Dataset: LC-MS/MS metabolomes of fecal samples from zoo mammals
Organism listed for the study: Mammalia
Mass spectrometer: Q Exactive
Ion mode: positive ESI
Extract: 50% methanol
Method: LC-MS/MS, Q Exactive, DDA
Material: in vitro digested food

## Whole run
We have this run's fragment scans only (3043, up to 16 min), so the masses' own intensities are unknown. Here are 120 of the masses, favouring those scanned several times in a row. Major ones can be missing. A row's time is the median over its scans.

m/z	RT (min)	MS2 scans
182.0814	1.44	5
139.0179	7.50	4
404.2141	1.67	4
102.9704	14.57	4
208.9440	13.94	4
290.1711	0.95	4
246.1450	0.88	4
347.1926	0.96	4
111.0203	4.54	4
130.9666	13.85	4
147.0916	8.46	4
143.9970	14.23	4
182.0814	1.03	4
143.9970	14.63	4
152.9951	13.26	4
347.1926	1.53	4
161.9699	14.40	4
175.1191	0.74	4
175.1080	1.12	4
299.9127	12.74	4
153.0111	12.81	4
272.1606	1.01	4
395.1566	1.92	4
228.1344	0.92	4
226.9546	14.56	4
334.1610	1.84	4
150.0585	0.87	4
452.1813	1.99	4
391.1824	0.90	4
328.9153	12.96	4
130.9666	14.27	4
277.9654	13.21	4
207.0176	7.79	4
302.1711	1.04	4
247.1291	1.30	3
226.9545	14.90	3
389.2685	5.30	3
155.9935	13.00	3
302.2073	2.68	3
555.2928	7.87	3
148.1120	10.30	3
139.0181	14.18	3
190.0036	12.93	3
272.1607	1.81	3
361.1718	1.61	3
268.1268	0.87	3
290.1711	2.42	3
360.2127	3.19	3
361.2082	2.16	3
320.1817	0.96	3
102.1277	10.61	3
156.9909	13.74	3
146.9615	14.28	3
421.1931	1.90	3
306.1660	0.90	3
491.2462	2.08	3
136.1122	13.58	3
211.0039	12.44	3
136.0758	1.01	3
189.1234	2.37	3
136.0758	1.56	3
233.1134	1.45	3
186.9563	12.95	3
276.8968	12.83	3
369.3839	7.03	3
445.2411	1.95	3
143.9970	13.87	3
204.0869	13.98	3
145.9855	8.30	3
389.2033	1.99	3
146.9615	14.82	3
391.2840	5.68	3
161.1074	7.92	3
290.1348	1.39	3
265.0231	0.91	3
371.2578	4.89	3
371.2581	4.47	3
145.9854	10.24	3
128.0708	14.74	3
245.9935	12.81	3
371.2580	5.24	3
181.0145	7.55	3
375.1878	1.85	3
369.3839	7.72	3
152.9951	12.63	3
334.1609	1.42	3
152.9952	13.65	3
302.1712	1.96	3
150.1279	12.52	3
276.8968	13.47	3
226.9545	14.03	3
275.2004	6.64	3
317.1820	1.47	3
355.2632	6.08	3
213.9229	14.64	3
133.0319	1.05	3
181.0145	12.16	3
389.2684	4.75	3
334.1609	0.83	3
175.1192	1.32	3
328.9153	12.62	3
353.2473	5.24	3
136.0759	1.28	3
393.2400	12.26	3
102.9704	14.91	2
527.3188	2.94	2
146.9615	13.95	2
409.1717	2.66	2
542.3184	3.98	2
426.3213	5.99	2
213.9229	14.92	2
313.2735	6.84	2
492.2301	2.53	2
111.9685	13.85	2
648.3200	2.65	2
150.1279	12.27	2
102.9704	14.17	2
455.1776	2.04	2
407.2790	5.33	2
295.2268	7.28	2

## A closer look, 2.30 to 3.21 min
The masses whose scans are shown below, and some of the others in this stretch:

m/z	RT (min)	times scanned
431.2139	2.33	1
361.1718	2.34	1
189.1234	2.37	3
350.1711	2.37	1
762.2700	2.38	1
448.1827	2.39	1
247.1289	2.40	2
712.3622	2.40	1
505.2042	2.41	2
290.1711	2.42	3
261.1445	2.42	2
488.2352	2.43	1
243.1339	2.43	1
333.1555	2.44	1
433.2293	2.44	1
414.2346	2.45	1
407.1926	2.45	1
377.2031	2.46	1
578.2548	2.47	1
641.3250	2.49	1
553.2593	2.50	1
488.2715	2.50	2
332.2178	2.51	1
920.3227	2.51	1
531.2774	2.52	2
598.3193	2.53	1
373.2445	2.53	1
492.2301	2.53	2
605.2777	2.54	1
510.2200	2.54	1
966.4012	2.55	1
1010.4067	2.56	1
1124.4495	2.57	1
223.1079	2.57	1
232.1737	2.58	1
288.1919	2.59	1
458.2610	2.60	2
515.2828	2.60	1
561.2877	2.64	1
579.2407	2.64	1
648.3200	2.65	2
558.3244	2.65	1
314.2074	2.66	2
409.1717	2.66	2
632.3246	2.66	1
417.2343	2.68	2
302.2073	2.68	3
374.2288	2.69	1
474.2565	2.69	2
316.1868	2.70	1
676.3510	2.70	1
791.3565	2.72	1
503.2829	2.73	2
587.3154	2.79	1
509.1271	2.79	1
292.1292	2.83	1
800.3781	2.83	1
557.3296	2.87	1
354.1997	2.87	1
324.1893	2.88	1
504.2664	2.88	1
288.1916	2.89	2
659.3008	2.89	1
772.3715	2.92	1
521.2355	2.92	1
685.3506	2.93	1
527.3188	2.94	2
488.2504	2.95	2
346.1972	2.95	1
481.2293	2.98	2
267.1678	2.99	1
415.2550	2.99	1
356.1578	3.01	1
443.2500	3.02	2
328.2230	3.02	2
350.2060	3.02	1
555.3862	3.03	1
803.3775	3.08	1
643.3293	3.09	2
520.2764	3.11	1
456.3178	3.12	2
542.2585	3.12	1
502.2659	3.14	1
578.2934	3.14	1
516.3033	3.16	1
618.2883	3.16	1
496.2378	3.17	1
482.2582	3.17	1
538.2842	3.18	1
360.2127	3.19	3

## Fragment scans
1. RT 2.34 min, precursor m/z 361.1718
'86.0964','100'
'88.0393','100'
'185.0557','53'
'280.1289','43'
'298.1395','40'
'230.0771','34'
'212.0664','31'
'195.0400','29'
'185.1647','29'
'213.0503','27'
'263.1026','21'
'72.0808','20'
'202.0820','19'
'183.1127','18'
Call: [M+H]+ of C14H24N4O7; a weak lead is Asn-Asp-Ile, CCC(C)C(NC(=O)C(CC(=O)O)NC(=O)C(N)CC(N)=O)C(=O)O or something close to it.
Possible structures for C14H24N4O7 [M+H]+ (probability): Asn-Asp-Ile, CCC(C)C(NC(=O)C(CC(=O)O)NC(=O)C(N)CC(N)=O)C(=O)O 0.31 | Asn-Asp-Leu, CC(C)CC(NC(=O)C(CC(=O)O)NC(=O)C(N)CC(N)=O)C(=O)O 0.06 | not listed 0.63
Annotated peaks: 72.0808 C4H10N+ | 86.0964 C5H12N+ | 88.0393 C3H6NO2+ | 183.1127 C9H15N2O2+ | 185.0557 C7H9N2O4+ | 185.1647 C10H21N2O+ | 195.0400 C8H7N2O4+ | 202.0820 C7H12N3O4+ | 212.0664 C8H10N3O4+ | 213.0503 C8H9N2O5+ | 230.0771 C8H12N3O5+ | 263.1026 C13H15N2O4+ | 280.1289 C13H18N3O4+ | 298.1395 C13H20N3O5+ (CH5NO2 lost)

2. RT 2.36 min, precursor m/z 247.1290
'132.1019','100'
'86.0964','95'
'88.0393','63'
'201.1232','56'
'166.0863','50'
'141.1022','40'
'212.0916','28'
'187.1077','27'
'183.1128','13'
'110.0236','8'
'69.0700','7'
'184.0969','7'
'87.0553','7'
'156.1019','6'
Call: C10H19N2O5+; most likely C10H18N2O5 as [M+H]+. No structure assigned.
Annotated peaks: 69.0700 C5H9+ | 86.0964 C5H12N+ | 87.0553 C3H7N2O+ | 88.0393 C3H6NO2+ | 110.0236 C5H4NO2+ | 132.1019 C6H14NO2+ | 141.1022 C7H13N2O+ | 156.1019 C8H14NO2+ (C2H5NO3 lost) | 166.0863 C9H12NO2+ | 183.1128 C9H15N2O2+ (CH2O2 + H2O lost) | 184.0969 C9H14NO3+ (CH5NO2 lost) | 187.1077 C8H15N2O3+ (C2H4O2 lost) | 201.1232 C9H17N2O3+ (CH2O2 lost) | 212.0916 C10H14NO4+ (H2O + NH3 lost)

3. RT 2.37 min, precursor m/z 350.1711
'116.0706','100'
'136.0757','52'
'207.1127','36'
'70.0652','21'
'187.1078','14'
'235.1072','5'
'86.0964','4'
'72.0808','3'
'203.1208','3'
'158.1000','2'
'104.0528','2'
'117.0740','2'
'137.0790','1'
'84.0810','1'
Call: Likely Ala-Tyr-Pro, CC(N)C(=O)NC(Cc1ccc(O)cc1)C(=O)N1CCCC1C(=O)O or a close isomer (C17H23N3O5, [M+H]+).
Annotated peaks: 70.0652 C4H8N+ | 86.0964 C5H12N+ | 116.0706 C5H10NO2+ | 136.0757 C8H10NO+ | 187.1078 C8H15N2O3+ | 207.1127 C11H15N2O2+ | 235.1072 C12H15N2O3+

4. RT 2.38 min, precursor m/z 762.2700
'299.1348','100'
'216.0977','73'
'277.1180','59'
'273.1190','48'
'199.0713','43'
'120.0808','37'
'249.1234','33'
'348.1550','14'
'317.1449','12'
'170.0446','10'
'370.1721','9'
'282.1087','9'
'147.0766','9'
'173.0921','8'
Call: Small ions: 173.0921 C7H13N2O3+, 170.0446 C7H8NO4+, 147.0766 C5H11N2O3+, 120.0808 C8H10N+.

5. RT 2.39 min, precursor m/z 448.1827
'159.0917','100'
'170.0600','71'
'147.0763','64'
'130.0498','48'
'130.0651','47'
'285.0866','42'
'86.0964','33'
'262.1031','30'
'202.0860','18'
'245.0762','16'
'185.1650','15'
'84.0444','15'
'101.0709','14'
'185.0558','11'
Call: Likely NC(=O)CCC(NC(=O)C(CC(=O)O)NC(=O)C(N)Cc1c[nH]c2ccccc12)C(=O)O or a close isomer (C20H25N5O7, [M+H]+).
Annotated peaks: 84.0444 C4H6NO+ | 86.0964 C5H12N+ | 101.0709 C4H9N2O+ | 130.0498 C5H8NO3+ | 130.0651 C9H8N+ | 147.0763 C5H11N2O3+ | 159.0917 C10H11N2+ | 170.0600 C11H8NO+ | 185.0558 C7H9N2O4+ | 185.1650 C10H21N2O+ | 202.0860 C12H12NO2+ | 245.0762 C9H13N2O6+ | 262.1031 C9H16N3O6+ | 285.0866 C15H13N2O4+

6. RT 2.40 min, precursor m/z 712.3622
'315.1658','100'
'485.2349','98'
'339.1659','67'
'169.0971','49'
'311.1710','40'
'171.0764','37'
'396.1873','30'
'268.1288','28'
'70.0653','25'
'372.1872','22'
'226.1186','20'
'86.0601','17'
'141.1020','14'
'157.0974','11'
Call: Ion formula probably C30H50N9O11+. The call may need more than this one scan.
Annotated peaks: 70.0653 C4H8N+ | 86.0601 C4H8NO+ | 141.1020 C7H13N2O+ | 157.0974 C7H13N2O2+ | 169.0971 C8H13N2O2+ | 171.0764 C7H11N2O3+ | 226.1186 C10H16N3O3+ | 268.1288 C12H18N3O4+ | 485.2349 C20H33N6O8+

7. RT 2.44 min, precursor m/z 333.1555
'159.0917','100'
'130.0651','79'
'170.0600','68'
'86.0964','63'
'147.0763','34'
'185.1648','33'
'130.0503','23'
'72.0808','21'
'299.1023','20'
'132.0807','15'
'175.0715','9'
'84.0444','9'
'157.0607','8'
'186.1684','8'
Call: [M+H]+ of C16H20N4O4; a weak lead is tryptophylglutamine, NC(=O)CCC(NC(=O)C(N)Cc1c[nH]c2ccccc12)C(=O)O or something close to it. Likely class: Carboxylic acids and derivatives.
Annotated peaks: 72.0808 C4H10N+ | 84.0444 C4H6NO+ | 86.0964 C5H12N+ | 130.0503 C5H8NO3+ | 130.0651 C9H8N+ | 132.0807 C9H10N+ | 147.0763 C5H11N2O3+ | 157.0607 C6H9N2O3+ | 159.0917 C10H11N2+ | 170.0600 C11H8NO+ | 175.0715 C6H11N2O4+

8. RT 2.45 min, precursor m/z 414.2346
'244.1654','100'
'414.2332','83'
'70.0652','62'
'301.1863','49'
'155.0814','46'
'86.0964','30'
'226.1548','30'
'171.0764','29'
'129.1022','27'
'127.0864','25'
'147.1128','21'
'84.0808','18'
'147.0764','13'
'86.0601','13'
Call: Likely NCCCCC(NC(=O)C1CCCN1C(=O)CNC(=O)C1CC(O)CN1)C(=O)O or a close isomer (C18H31N5O6, [M+H]+). Likely class: Polypeptides.
Annotated peaks: 70.0652 C4H8N+ | 84.0808 C5H10N+ | 86.0601 C4H8NO+ | 86.0964 C5H12N+ | 127.0864 C6H11N2O+ | 129.1022 C6H13N2O+ | 147.0764 C5H11N2O3+ | 147.1128 C6H15N2O2+ | 155.0814 C7H11N2O2+ | 171.0764 C7H11N2O3+ | 226.1548 C11H20N3O2+ | 244.1654 C11H22N3O3+ | 301.1863 C13H25N4O4+ | 414.2332 C18H32N5O6+ precursor

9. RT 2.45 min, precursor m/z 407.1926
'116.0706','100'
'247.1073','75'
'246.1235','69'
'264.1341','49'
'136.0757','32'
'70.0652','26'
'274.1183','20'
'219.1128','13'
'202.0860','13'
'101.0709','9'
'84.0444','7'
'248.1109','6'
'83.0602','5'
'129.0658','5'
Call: Likely Gln-Tyr-Pro, NC(=O)CCC(N)C(=O)NC(Cc1ccc(O)cc1)C(=O)N1CCCC1C(=O)O or a close isomer (C19H26N4O6, [M+H]+). Likely class: Carboxylic acids and derivatives.
Annotated peaks: 70.0652 C4H8N+ | 83.0602 C4H7N2+ | 84.0444 C4H6NO+ | 101.0709 C4H9N2O+ | 116.0706 C5H10NO2+ | 129.0658 C5H9N2O2+ | 136.0757 C8H10NO+ | 202.0860 C12H12NO2+ | 219.1128 C12H15N2O2+ | 246.1235 C13H16N3O2+ | 247.1073 C13H15N2O3+ | 264.1341 C13H18N3O3+ | 274.1183 C14H16N3O3+

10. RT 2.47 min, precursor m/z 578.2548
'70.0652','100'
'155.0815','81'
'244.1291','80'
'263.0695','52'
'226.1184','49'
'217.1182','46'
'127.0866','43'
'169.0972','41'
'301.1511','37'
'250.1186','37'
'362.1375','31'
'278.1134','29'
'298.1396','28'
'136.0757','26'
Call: Small ions: 169.0972 C8H13N2O2+, 155.0815 C7H11N2O2+, 136.0757 C8H10NO+, 127.0866 C6H11N2O+, 70.0652 C4H8N+. Tentative formulas, best first: C24H40N3O13+, score 0.11.

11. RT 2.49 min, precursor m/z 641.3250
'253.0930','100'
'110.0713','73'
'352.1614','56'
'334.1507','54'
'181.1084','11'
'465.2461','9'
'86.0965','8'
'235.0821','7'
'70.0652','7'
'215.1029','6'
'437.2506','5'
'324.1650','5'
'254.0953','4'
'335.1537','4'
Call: Ion formula probably C27H45N8O10+.
Annotated peaks: 70.0652 C4H8N+ | 86.0965 C5H12N+ | 110.0713 C5H8N3+ | 181.1084 C8H13N4O+ | 215.1029 C9H15N2O4+ | 253.0930 C10H13N4O4+ | 324.1650 C13H26NO8+ | 352.1614 C15H22N5O5+ | 465.2461 C21H33N6O6+

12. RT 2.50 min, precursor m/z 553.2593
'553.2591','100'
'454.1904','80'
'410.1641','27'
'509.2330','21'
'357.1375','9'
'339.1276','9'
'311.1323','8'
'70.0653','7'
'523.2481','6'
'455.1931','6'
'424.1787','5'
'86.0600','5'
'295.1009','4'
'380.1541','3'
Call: C22H38N6NaO9+; most likely C22H38N6O9 as [M+Na]+. No structure assigned.
Annotated peaks: 70.0653 C4H8N+ | 86.0600 C4H8NO+ | 311.1323 C11H20N4NaO5+ | 339.1276 C12H20N4NaO6+ | 380.1541 C14H23N5NaO6+ | 410.1641 C15H25N5NaO7+ | 454.1904 C17H29N5NaO8+ (C5H9NO lost) | 509.2330 C20H34N6NaO8+ (C2H4O lost) | 523.2481 C21H36N6NaO8+ (CH2O lost) | 553.2591 C22H38N6NaO9+ precursor

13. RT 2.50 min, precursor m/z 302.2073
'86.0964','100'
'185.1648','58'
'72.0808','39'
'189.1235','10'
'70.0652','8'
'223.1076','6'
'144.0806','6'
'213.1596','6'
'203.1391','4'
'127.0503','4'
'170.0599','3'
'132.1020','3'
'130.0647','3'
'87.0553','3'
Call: [M+H]+ of C14H27N3O4; a weak lead is Ile-Val-Ala, CCC(C)C(N)C(=O)NC(C(=O)NC(C)C(=O)O)C(C)C or something close to it.
Possible structures for C14H27N3O4 [M+H]+ (probability): Ile-Val-Ala, CCC(C)C(N)C(=O)NC(C(=O)NC(C)C(=O)O)C(C)C 0.24 | Val-Ile-Ala, CCC(C)C(NC(=O)C(N)C(C)C)C(=O)NC(C)C(=O)O 0.04 | Leu-Val-Ala, CC(C)CC(N)C(=O)NC(C(=O)NC(C)C(=O)O)C(C)C 0.03 | not listed 0.69
Annotated peaks: 70.0652 C4H8N+ | 72.0808 C4H10N+ | 86.0964 C5H12N+ | 127.0503 C5H7N2O2+ | 144.0806 C10H10N+ | 185.1648 C10H21N2O+ | 189.1235 C8H17N2O3+ | 203.1391 C9H19N2O3+ (C5H9NO lost) | 213.1596 C11H21N2O2+ (C3H7NO2 lost)

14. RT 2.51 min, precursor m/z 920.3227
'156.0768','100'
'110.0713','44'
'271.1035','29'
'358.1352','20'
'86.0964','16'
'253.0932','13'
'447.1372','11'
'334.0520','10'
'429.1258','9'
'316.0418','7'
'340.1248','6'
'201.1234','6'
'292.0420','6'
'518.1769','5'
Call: Small ions: 156.0768 C6H10N3O2+, 110.0713 C5H8N3+, 86.0964 C5H12N+.

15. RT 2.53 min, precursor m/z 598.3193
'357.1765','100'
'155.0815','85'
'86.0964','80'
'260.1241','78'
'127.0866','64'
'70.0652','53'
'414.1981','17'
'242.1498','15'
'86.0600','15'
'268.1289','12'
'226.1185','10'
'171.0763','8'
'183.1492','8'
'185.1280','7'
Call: C26H44N7O9+; most likely C26H43N7O9 as [M+H]+. No structure assigned.
Annotated peaks: 70.0652 C4H8N+ | 86.0600 C4H8NO+ | 86.0964 C5H12N+ | 127.0866 C6H11N2O+ | 155.0815 C7H11N2O2+ | 171.0763 C7H11N2O3+ | 183.1492 C10H19N2O+ | 185.1280 C9H17N2O2+ | 226.1185 C10H16N3O3+ | 242.1498 C11H20N3O3+ | 260.1241 C10H18N3O5+ | 268.1289 C12H18N3O4+ | 357.1765 C15H25N4O6+ | 414.1981 C17H28N5O7+

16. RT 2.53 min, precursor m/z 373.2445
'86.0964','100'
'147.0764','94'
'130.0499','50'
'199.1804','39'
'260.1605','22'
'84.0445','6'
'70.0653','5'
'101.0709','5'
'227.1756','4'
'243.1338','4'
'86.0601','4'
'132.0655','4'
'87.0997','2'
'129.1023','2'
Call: C17H33N4O5+; most likely C17H32N4O5 as [M+H]+. No structure assigned.
Possible structures for C17H32N4O5 [M+H]+ (probability): Leu-Leu-Gln, CC(C)CC(N)C(=O)NC(CC(C)C)C(=O)NC(CCC(N)=O)C(=O)O 0.12 | Ile-Ile-Gln, CCC(C)C(N)C(=O)NC(C(=O)NC(CCC(N)=O)C(=O)O)C(C)CC 0.09 | Leu-Ile-Gln, CCC(C)C(NC(=O)C(N)CC(C)C)C(=O)NC(CCC(N)=O)C(=O)O 0.08 | Ile-Leu-Gln, CCC(C)C(N)C(=O)NC(CC(C)C)C(=O)NC(CCC(N)=O)C(=O)O 0.07 | not listed 0.64
Annotated peaks: 70.0653 C4H8N+ | 84.0445 C4H6NO+ | 86.0964 C5H12N+ | 101.0709 C4H9N2O+ | 130.0499 C5H8NO3+ | 147.0764 C5H11N2O3+ | 199.1804 C11H23N2O+ | 227.1756 C12H23N2O2+ | 243.1338 C11H19N2O4+ | 260.1605 C11H22N3O4+

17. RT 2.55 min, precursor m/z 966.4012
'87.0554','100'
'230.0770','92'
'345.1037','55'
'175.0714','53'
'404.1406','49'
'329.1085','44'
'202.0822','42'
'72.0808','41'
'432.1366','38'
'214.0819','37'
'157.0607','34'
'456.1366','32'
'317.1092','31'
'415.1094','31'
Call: Small ions: 157.0607 C6H9N2O3+, 87.0554 C3H7N2O+, 72.0808 C4H10N+.

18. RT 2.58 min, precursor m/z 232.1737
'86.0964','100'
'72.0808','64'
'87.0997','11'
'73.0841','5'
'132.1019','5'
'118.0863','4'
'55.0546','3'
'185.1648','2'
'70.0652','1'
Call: [M+H]+ of C11H22N2O3; a weak lead is ValylIsoleucine, CCC(C)C(NC(=O)C(N)C(C)C)C(=O)O or something close to it. The selected precursor is its M+1 isotope peak.

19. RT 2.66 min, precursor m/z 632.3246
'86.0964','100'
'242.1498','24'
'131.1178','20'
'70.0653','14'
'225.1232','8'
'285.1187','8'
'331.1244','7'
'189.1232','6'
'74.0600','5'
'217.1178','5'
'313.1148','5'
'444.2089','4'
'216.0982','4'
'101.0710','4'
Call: Ion formula probably C26H46N7O11+. The call may need more than this one scan.
Annotated peaks: 70.0653 C4H8N+ | 74.0600 C3H8NO+ | 86.0964 C5H12N+ | 131.1178 C6H15N2O+ | 189.1232 C8H17N2O3+ | 217.1178 C9H17N2O4+ | 225.1232 C11H17N2O3+ | 242.1498 C11H20N3O3+ | 313.1148 C12H17N4O6+ | 444.2089 C18H30N5O8+

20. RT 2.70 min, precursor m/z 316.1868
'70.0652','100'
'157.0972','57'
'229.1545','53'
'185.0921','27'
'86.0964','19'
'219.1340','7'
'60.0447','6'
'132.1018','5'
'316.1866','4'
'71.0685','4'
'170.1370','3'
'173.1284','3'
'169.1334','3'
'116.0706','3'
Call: [M+H]+ of C14H25N3O5; a weak lead is Ser-Pro-Ile, CCC(C)C(NC(=O)C1CCCN1C(=O)C(N)CO)C(=O)O or something close to it.
Annotated peaks: 60.0447 C2H6NO+ | 70.0652 C4H8N+ | 86.0964 C5H12N+ | 132.1018 C6H14NO2+ | 157.0972 C7H13N2O2+ | 185.0921 C8H13N2O3+ | 219.1340 C9H19N2O4+ (C5H7NO lost) | 229.1545 C11H21N2O3+ (C3H5NO2 lost) | 316.1866 C14H26N3O5+ precursor

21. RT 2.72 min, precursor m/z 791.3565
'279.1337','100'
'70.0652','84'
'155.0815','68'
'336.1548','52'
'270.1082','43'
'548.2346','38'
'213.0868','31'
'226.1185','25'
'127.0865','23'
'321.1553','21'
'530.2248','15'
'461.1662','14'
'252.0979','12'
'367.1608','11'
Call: Small ions: 155.0815 C7H11N2O2+, 127.0865 C6H11N2O+, 70.0652 C4H8N+.

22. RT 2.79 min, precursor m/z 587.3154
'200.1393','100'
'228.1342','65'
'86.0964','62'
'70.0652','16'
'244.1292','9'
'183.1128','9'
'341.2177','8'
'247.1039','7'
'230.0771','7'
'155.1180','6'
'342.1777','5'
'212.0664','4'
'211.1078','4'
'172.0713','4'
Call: Ion formula probably C24H43N8O9+.
Possible structures for C24H42N8O9 [M+H]+ (probability): CC(C)CC(N)C(=O)NC(CC(N)=O)C(=O)NC(CC(C)C)C(=O)NC(CC(N)=O)C(=O)NC(CC(N)=O)C(=O)O (in silico) 0.11 | not listed 0.89
Annotated peaks: 70.0652 C4H8N+ | 86.0964 C5H12N+ | 155.1180 C8H15N2O+ | 183.1128 C9H15N2O2+ | 200.1393 C9H18N3O2+ | 212.0664 C8H10N3O4+ | 228.1342 C10H18N3O3+ | 230.0771 C8H12N3O5+ | 244.1292 C10H18N3O4+ | 247.1039 C8H15N4O5+ | 342.1777 C14H24N5O5+

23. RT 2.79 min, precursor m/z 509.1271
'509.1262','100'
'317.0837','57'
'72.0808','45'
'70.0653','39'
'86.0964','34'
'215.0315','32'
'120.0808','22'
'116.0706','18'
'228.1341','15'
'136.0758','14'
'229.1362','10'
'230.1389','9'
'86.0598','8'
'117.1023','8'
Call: Small ions: 136.0758 C8H10NO+, 120.0808 C8H10N+, 117.1023 C5H13N2O+, 116.0706 C5H10NO2+, 86.0964 C5H12N+, 86.0598 C4H8NO+, 72.0808 C4H10N+, 70.0653 C4H8N+. Tentative formulas, best first: C20H25N6O6S2+, score 0.13.

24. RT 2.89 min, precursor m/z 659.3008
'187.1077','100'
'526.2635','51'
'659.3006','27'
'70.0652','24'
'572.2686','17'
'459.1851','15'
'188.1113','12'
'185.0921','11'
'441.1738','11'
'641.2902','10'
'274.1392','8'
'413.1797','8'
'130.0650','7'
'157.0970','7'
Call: C29H44N6NaO10+; most likely C29H44N6O10 as [M+Na]+. No structure assigned. This scan alone may not settle the call.
Annotated peaks: 70.0652 C4H8N+ | 130.0650 C9H8N+ | 157.0970 C7H13N2O2+ | 185.0921 C8H13N2O3+ | 187.1077 C8H15N2O3+ | 274.1392 C11H20N3O5+ | 459.1851 C20H28N4NaO7+ | 572.2686 C26H39N5NaO8+ (C3H5NO2 lost) | 641.2902 C29H42N6NaO9+ (H2O lost) | 659.3006 C29H44N6NaO10+ precursor

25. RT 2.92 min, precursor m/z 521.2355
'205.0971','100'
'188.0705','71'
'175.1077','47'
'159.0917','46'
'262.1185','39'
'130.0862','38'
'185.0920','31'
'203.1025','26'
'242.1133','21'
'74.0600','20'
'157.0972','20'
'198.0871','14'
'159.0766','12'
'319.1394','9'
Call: C23H33N6O8+; most likely C23H32N6O8 as [M+H]+. No structure assigned.
Possible structures for C23H32N6O8 [M+H]+ (probability): CC(O)C(N)C(=O)NC(C(=O)NCC(=O)NCC(=O)NC(Cc1c[nH]c2ccccc12)C(=O)O)C(C)O (in silico) 0.06 | CC(O)C(NC(=O)C(CCC(N)=O)NC(=O)C(N)CO)C(=O)NC(Cc1c[nH]c2ccccc12)C(=O)O (in silico) 0.04 | not listed 0.90
Annotated peaks: 74.0600 C3H8NO+ | 130.0862 C6H12NO2+ | 157.0972 C7H13N2O2+ | 159.0766 C6H11N2O3+ | 159.0917 C10H11N2+ | 175.1077 C7H15N2O3+ | 185.0920 C8H13N2O3+ | 188.0705 C11H10NO2+ | 198.0871 C8H12N3O3+ | 203.1025 C8H15N2O4+ | 205.0971 C11H13N2O2+ | 242.1133 C10H16N3O4+ | 262.1185 C13H16N3O3+

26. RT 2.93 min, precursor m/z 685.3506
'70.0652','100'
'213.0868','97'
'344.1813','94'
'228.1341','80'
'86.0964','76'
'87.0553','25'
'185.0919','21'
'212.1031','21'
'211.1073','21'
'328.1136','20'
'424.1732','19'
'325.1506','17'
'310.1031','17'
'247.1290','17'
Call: Ion formula probably C29H49N8O11+.
Possible structures for C29H48N8O11 [M+H]+ (probability): CCC(C)C(NC(=O)C(CC(N)=O)NC(=O)C(CC(N)=O)NC(=O)C(N)CC(C)C)C(=O)N1CCCC1C(=O)NC(CC(=O)O)C(=O)O (in silico) 0.12 | not listed 0.88
Annotated peaks: 70.0652 C4H8N+ | 86.0964 C5H12N+ | 87.0553 C3H7N2O+ | 185.0919 C8H13N2O3+ | 211.1073 C10H15N2O3+ | 212.1031 C9H14N3O3+ | 213.0868 C9H13N2O4+ | 228.1341 C10H18N3O3+ | 247.1290 C10H19N2O5+ | 310.1031 C13H16N3O6+ | 325.1506 C14H21N4O5+ | 328.1136 C13H18N3O7+ | 344.1813 C15H26N3O6+ | 424.1732 C21H28O9+•

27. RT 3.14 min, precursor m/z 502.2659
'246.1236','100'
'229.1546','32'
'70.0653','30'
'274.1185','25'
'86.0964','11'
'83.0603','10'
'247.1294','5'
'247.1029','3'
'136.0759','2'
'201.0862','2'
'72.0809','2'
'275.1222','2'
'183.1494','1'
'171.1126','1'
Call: The ion is C25H36N5O6+.
Annotated peaks: 70.0653 C4H8N+ | 83.0603 C4H7N2+ | 86.0964 C5H12N+ | 229.1546 C11H21N2O3+ | 246.1236 C13H16N3O2+ | 274.1185 C14H16N3O3+

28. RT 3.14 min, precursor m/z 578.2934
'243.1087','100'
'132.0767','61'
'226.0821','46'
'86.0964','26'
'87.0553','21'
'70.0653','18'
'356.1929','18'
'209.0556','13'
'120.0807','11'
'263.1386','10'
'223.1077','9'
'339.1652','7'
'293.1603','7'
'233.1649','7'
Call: C26H40N7O8+; most likely C26H39N7O8 as [M+H]+. No structure assigned.
Possible structures for C26H39N7O8 [M+H]+ (probability): CC(C)CC(NC(=O)C(CCC(N)=O)NC(=O)C(N)CC(N)=O)C(=O)NC(Cc1ccccc1)C(=O)NCC(=O)O (in silico) 0.13 | not listed 0.87
Annotated peaks: 70.0653 C4H8N+ | 86.0964 C5H12N+ | 87.0553 C3H7N2O+ | 120.0807 C8H10N+ | 132.0767 C4H10N3O2+ | 209.0556 C9H9N2O4+ | 223.1077 C11H15N2O3+ | 226.0821 C9H12N3O4+ | 233.1649 C14H21N2O+ | 243.1087 C9H15N4O4+ | 263.1386 C14H19N2O3+ | 356.1929 C15H26N5O5+

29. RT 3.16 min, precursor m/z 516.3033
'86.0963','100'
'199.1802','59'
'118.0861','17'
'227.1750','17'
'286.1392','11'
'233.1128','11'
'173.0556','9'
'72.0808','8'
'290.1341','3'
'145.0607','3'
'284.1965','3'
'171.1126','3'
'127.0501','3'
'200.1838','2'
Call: C23H42N5O8+; most likely C23H41N5O8 as [M+H]+. No structure assigned. Likely class: Polypeptides.
Annotated peaks: 72.0808 C4H10N+ | 86.0963 C5H12N+ | 118.0861 C5H12NO2+ | 173.0556 C6H9N2O4+ | 199.1802 C11H23N2O+ | 227.1750 C12H23N2O2+ | 233.1128 C9H17N2O5+ | 286.1392 C12H20N3O5+

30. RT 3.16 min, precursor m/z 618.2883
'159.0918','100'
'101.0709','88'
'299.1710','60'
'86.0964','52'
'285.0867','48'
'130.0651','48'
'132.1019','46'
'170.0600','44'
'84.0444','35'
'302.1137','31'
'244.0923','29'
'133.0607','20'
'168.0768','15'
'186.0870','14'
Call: C28H40N7O9+; most likely C28H39N7O9 as [M+H]+. No structure assigned.
Annotated peaks: 84.0444 C4H6NO+ | 86.0964 C5H12N+ | 101.0709 C4H9N2O+ | 130.0651 C9H8N+ | 132.1019 C6H14NO2+ | 133.0607 C4H9N2O3+ | 159.0918 C10H11N2+ | 168.0768 C7H10N3O2+ | 170.0600 C11H8NO+ | 186.0870 C7H12N3O3+ | 244.0923 C9H14N3O5+ | 285.0867 C15H13N2O4+ | 302.1137 C15H16N3O4+

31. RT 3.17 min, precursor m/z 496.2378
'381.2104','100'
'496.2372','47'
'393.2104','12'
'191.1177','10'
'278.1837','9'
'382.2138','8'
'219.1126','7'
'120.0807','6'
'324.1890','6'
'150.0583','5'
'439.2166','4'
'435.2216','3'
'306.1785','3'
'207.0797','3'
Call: C20H35N5NaO8+; most likely C20H35N5O8 as [M+Na]+. No structure assigned.
Annotated peaks: 120.0807 C8H10N+ | 191.1177 C11H15N2O+ | 219.1126 C12H15N2O2+ | 278.1837 C13H25N3NaO2+ | 324.1890 C14H27N3NaO4+ | 381.2104 C16H30N4NaO5+ | 393.2104 C17H30N4NaO5+ | 496.2372 C20H35N5NaO8+ precursor

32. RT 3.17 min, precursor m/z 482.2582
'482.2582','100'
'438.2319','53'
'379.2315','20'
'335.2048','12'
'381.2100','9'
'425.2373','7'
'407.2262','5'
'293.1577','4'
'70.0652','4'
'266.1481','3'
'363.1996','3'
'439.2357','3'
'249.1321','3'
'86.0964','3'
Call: C20H37N5NaO7+; most likely C20H37N5O7 as [M+Na]+. No structure assigned.
Annotated peaks: 70.0652 C4H8N+ | 86.0964 C5H12N+ | 249.1321 C10H18N4NaO2+ | 266.1481 C11H21N3NaO3+ | 293.1577 C12H22N4NaO3+ | 335.2048 C15H28N4NaO3+ | 363.1996 C16H28N4NaO4+ | 379.2315 C17H32N4NaO4+ | 381.2100 C16H30N4NaO5+ | 407.2262 C18H32N4NaO5+ (C2H5NO2 lost) | 425.2373 C18H34N4NaO6+ (C2H3NO lost) | 438.2319 C18H33N5NaO6+ (C2H4O lost) | 482.2582 C20H37N5NaO7+ precursor

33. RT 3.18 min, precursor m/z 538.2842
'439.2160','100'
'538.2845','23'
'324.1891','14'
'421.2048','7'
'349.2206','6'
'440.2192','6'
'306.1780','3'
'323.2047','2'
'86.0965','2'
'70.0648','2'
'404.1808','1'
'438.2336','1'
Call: Appears at about the same time as scan 29, and the two masses fit one molecule, C23H41N5O8, as [M+H]+ there and [M+Na]+ here. That would make the ion C23H41N5NaO8+.
Annotated peaks: 324.1891 C14H27N3NaO4+ | 349.2206 C16H30N4NaO3+ | 421.2048 C18H30N4NaO6+ | 439.2160 C18H32N4NaO7+ (C5H9NO lost) | 538.2845 C23H41N5NaO8+ precursor

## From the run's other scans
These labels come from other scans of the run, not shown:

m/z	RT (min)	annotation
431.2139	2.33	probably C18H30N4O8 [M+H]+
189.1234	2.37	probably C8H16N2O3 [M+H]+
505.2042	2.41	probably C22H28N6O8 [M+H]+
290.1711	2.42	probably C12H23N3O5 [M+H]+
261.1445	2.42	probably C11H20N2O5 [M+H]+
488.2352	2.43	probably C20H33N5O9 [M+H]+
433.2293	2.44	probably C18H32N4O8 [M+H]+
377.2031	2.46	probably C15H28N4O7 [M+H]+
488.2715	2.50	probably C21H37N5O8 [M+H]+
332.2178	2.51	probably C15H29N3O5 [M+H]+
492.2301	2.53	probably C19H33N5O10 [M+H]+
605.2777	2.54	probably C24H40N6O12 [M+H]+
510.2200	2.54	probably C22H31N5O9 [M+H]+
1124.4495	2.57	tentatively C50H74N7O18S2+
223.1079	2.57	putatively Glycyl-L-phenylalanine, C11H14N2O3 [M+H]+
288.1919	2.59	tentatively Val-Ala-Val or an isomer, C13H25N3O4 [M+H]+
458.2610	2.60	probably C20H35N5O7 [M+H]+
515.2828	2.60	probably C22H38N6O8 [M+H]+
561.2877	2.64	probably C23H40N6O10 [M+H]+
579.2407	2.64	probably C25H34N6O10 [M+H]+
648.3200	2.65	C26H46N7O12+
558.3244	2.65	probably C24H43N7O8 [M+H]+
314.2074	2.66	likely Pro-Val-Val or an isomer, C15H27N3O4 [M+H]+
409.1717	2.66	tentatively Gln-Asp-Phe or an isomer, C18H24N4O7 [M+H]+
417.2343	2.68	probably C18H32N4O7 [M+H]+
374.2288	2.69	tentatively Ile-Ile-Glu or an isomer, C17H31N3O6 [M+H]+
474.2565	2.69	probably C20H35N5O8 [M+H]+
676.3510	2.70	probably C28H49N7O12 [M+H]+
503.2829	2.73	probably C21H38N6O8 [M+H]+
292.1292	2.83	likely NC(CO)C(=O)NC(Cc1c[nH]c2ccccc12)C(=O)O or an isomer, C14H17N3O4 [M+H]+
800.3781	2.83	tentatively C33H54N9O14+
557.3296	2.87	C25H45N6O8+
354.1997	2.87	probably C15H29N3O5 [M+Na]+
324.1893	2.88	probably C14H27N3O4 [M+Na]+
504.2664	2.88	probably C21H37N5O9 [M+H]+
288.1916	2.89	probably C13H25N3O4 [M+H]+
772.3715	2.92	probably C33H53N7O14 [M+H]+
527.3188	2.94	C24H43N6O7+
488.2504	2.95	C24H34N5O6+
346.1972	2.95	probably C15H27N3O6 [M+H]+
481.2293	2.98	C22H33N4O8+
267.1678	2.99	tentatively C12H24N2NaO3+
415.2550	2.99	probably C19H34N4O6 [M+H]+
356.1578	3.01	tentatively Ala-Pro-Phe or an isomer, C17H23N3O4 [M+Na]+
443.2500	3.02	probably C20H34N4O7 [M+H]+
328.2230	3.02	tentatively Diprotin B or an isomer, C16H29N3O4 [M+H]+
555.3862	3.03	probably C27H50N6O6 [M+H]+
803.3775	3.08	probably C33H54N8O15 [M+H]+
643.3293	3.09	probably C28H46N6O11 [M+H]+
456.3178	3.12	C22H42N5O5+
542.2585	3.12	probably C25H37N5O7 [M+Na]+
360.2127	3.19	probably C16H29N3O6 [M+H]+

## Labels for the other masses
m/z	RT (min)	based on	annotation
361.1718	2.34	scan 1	tentatively Asn-Asp-Ile or an isomer, C14H24N4O7 [M+H]+
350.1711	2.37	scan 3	likely Ala-Tyr-Pro or an isomer, C17H23N3O5 [M+H]+
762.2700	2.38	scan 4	unknown
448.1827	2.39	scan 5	likely NC(=O)CCC(NC(=O)C(CC(=O)O)NC(=O)C(N)Cc1c[nH]c2ccccc12)C(=O)O or an isomer, C20H25N5O7 [M+H]+
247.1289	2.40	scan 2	probably C10H18N2O5 [M+H]+
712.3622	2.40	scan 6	tentatively C30H50N9O11+
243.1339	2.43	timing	probably [M+H-H2O]+ of the molecule that gives 261.1445 (C11H20N2O5)
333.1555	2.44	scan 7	tentatively tryptophylglutamine or an isomer, C16H20N4O4 [M+H]+
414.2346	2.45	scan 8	likely NCCCCC(NC(=O)C1CCCN1C(=O)CNC(=O)C1CC(O)CN1)C(=O)O or an isomer, C18H31N5O6 [M+H]+
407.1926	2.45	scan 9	likely Gln-Tyr-Pro or an isomer, C19H26N4O6 [M+H]+
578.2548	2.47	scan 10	unknown
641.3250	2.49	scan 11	tentatively C27H45N8O10+
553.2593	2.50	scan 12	probably C22H38N6O9 [M+Na]+
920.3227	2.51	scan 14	unknown
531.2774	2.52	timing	probably [M+H]+ of the molecule that gives 553.2593 (C22H38N6O9)
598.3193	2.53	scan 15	probably C26H43N7O9 [M+H]+
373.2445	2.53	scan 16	probably C17H32N4O5 [M+H]+
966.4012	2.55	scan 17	unknown
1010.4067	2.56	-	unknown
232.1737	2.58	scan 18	perhaps an isotope peak of C11H23N2O3+
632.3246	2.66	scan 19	tentatively C26H46N7O11+
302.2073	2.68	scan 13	tentatively Ile-Val-Ala or an isomer, C14H27N3O4 [M+H]+
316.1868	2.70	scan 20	tentatively Ser-Pro-Ile or an isomer, C14H25N3O5 [M+H]+
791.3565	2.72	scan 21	unknown
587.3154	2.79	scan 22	tentatively C24H43N8O9+
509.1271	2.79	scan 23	unknown
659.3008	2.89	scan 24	probably C29H44N6O10 [M+Na]+
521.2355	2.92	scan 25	probably C23H32N6O8 [M+H]+
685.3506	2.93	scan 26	tentatively C29H49N8O11+
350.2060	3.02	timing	probably [M+Na]+ of the molecule that gives 328.2230 (tentatively Diprotin B or an isomer)
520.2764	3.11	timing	probably [M+H]+ of the molecule that gives 542.2585 (C25H37N5O7)
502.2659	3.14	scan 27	C25H36N5O6+
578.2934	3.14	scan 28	probably C26H39N7O8 [M+H]+
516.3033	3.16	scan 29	probably C23H41N5O8 [M+H]+
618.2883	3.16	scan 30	probably C28H39N7O9 [M+H]+
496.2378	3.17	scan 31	probably C20H35N5O8 [M+Na]+
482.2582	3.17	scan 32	probably C20H37N5O7 [M+Na]+
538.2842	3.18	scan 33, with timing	probably [M+Na]+ of the molecule that gives 516.3033 (C23H41N5O8)

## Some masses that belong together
- At 2.42 min, 2 masses probably come from one molecule, C11H20N2O5: 261.1445 [M+H]+ and 243.1339 [M+H-H2O]+.
- At 2.50 min, 2 masses probably come from one molecule, C22H38N6O9: 553.2593 [M+Na]+ and 531.2774 [M+H]+.
- At 3.02 min, 2 masses probably come from one molecule, tentatively Diprotin B or an isomer (C16H29N3O4): 328.2230 [M+H]+ and 350.2060 [M+Na]+.
- At 3.12 min, 2 masses probably come from one molecule, C25H37N5O7: 542.2585 [M+Na]+ and 520.2764 [M+H]+.
- At 3.16 min, 2 masses probably come from one molecule, C23H41N5O8: 516.3033 [M+H]+ and 538.2842 [M+Na]+.